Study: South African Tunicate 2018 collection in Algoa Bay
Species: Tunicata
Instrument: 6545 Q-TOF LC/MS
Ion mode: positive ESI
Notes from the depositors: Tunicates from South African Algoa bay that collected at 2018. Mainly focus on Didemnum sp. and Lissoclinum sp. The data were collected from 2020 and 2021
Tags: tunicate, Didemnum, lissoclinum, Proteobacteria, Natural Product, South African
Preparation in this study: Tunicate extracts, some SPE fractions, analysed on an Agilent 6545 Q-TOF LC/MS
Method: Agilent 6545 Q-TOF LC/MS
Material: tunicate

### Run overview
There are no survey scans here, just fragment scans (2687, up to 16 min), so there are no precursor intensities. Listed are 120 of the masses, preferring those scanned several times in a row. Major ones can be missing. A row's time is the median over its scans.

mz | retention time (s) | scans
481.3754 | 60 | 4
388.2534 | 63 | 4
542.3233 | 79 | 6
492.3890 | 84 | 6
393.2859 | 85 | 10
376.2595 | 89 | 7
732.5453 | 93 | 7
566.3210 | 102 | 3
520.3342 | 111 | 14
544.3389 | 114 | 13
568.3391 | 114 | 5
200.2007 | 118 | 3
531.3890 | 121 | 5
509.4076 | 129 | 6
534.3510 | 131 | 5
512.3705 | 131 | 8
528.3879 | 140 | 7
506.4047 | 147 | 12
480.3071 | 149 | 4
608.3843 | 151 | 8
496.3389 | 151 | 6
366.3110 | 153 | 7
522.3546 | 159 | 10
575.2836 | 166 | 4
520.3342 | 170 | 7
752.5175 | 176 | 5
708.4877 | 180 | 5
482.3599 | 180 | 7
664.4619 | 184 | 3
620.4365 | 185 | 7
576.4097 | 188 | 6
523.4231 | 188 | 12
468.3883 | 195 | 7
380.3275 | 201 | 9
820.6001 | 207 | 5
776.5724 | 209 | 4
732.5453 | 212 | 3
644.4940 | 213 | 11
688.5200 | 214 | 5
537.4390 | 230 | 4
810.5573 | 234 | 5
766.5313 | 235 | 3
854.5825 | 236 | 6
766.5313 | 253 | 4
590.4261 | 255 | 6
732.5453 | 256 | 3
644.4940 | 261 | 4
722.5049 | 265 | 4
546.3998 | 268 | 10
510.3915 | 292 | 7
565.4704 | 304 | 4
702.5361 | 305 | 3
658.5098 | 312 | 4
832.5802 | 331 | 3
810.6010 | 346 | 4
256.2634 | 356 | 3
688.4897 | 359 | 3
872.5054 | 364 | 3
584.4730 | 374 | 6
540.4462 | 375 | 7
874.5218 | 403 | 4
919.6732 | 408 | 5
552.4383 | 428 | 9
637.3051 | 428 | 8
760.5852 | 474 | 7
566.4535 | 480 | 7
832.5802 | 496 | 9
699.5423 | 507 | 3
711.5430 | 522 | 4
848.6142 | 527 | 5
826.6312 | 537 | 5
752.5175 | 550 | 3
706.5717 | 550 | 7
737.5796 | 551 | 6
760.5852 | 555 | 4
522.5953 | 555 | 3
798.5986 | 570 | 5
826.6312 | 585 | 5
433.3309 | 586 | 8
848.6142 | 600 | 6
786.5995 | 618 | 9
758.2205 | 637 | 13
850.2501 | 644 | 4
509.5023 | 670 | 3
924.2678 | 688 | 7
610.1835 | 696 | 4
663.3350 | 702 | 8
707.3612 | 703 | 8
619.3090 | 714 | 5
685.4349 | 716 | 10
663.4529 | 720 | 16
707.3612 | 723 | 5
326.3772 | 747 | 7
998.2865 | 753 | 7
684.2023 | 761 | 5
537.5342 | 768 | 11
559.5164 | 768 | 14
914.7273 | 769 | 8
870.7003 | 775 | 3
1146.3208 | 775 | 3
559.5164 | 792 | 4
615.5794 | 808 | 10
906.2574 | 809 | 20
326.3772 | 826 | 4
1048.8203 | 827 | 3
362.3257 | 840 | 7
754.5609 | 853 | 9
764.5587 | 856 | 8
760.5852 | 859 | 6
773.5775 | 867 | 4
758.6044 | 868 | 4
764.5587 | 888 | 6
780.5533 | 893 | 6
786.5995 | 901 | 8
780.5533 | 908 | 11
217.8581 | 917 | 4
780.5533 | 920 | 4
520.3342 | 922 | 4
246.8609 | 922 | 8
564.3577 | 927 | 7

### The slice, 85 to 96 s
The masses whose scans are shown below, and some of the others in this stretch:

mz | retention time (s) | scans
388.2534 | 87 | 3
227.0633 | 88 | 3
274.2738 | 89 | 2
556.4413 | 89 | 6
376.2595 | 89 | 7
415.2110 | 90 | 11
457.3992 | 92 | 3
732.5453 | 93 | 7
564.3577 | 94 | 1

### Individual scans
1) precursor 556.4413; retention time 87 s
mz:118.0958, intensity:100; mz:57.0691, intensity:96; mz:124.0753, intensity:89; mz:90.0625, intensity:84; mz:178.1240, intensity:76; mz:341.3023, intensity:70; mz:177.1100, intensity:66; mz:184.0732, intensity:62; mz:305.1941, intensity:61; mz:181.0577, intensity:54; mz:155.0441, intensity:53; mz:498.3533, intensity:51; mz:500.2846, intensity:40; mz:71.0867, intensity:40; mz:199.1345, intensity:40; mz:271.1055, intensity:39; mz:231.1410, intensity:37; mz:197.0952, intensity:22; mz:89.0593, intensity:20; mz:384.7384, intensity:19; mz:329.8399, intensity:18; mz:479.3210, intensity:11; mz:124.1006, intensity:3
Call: By mass alone: 155.0441 C6H7N2O3+, 89.0593 C4H9O2+, 57.0691 C4H9+.

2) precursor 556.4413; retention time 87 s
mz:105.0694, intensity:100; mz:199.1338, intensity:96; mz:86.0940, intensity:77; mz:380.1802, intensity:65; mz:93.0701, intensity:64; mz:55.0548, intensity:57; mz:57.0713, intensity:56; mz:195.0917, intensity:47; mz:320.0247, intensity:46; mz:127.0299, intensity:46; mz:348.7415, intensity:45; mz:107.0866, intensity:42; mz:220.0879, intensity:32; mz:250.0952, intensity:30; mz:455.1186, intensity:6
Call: Tentative composition C28H62NO9+. This scan alone may not settle the call.

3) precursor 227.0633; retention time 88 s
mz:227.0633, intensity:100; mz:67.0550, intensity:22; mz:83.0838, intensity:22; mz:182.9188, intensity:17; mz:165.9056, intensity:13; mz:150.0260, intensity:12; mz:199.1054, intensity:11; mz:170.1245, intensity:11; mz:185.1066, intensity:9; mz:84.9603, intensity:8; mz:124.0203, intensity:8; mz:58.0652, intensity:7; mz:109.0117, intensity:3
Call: Tentative composition C13H11N2S+.

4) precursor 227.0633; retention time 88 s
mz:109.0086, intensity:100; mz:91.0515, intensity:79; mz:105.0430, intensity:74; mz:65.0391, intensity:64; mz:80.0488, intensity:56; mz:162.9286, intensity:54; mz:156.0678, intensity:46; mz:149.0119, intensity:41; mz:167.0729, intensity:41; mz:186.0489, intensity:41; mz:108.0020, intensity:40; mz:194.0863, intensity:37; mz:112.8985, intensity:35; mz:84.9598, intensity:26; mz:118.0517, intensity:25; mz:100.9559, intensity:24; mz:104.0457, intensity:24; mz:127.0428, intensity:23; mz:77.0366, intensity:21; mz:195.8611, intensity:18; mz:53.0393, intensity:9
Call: Unassigned.

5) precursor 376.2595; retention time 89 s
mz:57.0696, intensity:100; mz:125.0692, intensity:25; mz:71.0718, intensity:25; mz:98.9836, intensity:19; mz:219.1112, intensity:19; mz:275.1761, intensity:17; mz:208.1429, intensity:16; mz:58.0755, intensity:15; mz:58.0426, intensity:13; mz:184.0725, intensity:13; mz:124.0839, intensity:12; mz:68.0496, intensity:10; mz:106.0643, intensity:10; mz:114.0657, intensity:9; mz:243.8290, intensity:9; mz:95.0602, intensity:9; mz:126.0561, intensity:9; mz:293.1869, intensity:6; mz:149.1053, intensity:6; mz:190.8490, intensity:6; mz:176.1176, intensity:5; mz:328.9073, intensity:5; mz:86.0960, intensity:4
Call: Tentative composition C21H34N3O3+.

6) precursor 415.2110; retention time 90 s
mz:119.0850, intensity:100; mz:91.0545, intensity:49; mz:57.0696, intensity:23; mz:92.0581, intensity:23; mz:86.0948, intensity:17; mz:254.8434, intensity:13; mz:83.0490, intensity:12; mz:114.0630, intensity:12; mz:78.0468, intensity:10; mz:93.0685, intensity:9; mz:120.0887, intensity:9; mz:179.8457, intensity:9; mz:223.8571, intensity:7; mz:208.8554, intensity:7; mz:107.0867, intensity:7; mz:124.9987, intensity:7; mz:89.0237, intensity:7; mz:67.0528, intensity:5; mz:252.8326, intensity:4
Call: By mass alone: 119.0850 C9H11+, 91.0545 C7H7+, 89.0237 C3H5O3+, 57.0696 C4H9+.

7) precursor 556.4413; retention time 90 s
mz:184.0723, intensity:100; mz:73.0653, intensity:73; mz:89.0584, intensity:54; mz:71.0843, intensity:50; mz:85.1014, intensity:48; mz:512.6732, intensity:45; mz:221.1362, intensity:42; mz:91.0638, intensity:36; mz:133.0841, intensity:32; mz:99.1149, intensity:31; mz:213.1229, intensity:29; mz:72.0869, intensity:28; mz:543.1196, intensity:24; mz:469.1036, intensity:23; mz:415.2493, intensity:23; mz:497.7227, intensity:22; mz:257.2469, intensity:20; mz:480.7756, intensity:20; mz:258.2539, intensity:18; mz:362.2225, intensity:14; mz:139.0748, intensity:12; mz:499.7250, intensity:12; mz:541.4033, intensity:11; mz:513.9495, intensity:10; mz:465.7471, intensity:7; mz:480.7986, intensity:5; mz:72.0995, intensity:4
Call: By mass alone: 85.1014 C6H13+, 73.0653 C4H9O+.

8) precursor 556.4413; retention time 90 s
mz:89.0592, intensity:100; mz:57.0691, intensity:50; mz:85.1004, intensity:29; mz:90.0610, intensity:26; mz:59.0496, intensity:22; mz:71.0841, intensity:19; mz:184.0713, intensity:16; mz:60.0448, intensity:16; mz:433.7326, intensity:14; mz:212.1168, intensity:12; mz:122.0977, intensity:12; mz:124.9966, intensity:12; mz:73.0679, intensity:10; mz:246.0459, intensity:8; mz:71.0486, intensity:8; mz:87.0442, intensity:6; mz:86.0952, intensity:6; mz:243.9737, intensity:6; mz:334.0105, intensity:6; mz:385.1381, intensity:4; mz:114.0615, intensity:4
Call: Likely formula C28H58O9 ([M+NH4]+, ion C28H62NO9+). Estimated probability 1.00. Likely class: Organooxygen compounds.
Annotated peaks:
89.0592: C4H9O2+
87.0442: C4H7O2+
85.1004: C6H13+
71.0486: C4H7O+
59.0496: C3H7O+
57.0691: C4H9+
Chance of each structure for C28H58O9 [M+NH4]+:
Octaethylene glycol monododecyl ether, CCCCCCCCCCCCOCCOCCOCCOCCOCCOCCOCCOCCO (45%)
CCCCCCOCCOCCOCCOCCOCCOCCOCCOCCOCCCCCC (4%)
none of these (51%)

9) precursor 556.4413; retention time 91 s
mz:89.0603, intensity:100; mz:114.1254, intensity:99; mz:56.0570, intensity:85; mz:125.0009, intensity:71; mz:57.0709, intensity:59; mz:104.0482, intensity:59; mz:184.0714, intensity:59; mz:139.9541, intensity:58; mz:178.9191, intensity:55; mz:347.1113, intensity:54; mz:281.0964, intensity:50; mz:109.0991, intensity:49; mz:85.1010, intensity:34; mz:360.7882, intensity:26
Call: By mass alone: 89.0603 C4H9O2+, 85.1010 C6H13+.

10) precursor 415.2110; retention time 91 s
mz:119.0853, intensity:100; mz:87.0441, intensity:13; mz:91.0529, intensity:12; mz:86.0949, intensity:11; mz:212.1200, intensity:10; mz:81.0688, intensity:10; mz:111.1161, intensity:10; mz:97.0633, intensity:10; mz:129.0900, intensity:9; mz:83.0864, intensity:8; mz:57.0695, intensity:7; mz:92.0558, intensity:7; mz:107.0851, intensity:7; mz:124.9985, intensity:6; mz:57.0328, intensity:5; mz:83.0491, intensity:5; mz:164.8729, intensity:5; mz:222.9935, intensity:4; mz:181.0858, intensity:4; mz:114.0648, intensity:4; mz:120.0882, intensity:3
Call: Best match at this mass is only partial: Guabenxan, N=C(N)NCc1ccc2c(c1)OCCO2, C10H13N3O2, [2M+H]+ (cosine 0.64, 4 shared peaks). By mass alone: 119.0853 C9H11+, 111.1161 C8H15+, 107.0851 C8H11+, 87.0441 C4H7O2+, 57.0695 C4H9+, 57.0328 C3H5O+.

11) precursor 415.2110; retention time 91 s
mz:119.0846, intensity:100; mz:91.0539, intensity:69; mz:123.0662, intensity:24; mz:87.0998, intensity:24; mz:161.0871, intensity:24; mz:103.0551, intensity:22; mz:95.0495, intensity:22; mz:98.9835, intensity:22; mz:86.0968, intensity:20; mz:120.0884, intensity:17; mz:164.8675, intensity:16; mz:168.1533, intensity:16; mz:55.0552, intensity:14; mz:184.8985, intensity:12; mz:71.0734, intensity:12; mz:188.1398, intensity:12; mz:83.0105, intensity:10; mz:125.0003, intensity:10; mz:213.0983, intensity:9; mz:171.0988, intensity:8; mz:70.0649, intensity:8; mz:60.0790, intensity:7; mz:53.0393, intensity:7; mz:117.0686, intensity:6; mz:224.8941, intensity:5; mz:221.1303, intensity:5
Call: By mass alone: 119.0846 C9H11+, 95.0495 C6H7O+, 91.0539 C7H7+, 86.0968 C5H12N+, 70.0649 C4H8N+, 53.0393 C4H5+.

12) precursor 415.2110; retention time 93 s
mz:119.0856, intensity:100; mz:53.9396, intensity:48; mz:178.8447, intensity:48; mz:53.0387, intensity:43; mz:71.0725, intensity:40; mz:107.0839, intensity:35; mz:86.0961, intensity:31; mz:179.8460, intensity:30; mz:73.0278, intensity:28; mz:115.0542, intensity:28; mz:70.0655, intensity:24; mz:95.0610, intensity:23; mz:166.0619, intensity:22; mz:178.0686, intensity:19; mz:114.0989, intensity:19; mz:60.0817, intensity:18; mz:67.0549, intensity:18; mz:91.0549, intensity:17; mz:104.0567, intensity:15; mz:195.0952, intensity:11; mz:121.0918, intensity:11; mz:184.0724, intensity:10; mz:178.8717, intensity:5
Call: By mass alone: 119.0856 C9H11+, 115.0542 C9H7+, 95.0610 C5H7N2+, 91.0549 C7H7+, 86.0961 C5H12N+, 73.0278 C3H5O2+, 70.0655 C4H8N+, 67.0549 C5H7+, 53.0387 C4H5+.

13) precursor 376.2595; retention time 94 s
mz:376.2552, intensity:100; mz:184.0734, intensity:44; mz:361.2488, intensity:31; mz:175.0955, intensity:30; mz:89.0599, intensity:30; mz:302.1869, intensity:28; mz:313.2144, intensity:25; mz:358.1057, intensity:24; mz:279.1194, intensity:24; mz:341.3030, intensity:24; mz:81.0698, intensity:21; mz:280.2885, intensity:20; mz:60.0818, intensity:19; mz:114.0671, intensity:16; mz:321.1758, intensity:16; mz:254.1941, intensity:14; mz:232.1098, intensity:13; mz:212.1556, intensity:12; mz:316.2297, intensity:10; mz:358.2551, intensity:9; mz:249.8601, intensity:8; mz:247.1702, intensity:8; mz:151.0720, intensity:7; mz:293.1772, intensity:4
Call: By mass alone: 89.0599 C4H9O2+, 81.0698 C6H9+.

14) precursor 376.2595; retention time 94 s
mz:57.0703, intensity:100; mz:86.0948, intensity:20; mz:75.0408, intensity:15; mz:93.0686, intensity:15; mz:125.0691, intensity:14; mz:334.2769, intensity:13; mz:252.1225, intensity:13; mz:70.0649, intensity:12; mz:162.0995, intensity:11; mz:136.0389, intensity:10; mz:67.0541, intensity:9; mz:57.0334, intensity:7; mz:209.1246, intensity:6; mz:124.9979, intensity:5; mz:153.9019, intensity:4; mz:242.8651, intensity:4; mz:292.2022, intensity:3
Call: Likely formula C21H33N3O3 ([M+H]+, ion C21H34N3O3+). This scan alone may not settle the call. Estimated probability 0.76.
Annotated peaks:
136.0389: C7H6NO2+
124.9979: C4HN2O3+
70.0649: C4H8N+
67.0541: C5H7+
57.0703: C4H9+
57.0334: C3H5O+
Chance of each structure for C21H33N3O3 [M+H]+:
CC(C)(C)C(=O)Nc1cc(NC(=O)C(C)(C)C)cc(NC(=O)C(C)(C)C)c1 (19%)
none of these (81%)

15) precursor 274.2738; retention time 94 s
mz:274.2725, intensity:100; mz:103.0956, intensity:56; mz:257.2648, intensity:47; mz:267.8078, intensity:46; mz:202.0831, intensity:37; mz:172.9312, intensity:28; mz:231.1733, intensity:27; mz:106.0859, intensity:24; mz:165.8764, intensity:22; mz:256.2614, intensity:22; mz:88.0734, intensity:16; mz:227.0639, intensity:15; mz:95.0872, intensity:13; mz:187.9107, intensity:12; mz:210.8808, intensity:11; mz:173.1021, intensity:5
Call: Tentative composition C16H36NO2+. Much of the strong signal is not assigned to this ion.

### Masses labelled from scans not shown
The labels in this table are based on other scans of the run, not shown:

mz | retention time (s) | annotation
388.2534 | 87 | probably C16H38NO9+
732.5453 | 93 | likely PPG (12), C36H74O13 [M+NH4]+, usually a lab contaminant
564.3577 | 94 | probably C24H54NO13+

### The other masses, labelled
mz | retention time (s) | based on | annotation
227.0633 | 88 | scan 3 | tentatively C13H11N2S+
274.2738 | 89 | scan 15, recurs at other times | tentatively C16H36NO2+ (the spectrum may be mixed) (perhaps background, or a peak's tail)
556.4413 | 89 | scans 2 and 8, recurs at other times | probably C28H58O9 [M+NH4]+ (perhaps background, or a peak's tail)
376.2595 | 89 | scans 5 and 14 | probably C21H33N3O3 [M+H]+
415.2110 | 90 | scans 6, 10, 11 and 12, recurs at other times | not assigned (perhaps background, or a peak's tail)
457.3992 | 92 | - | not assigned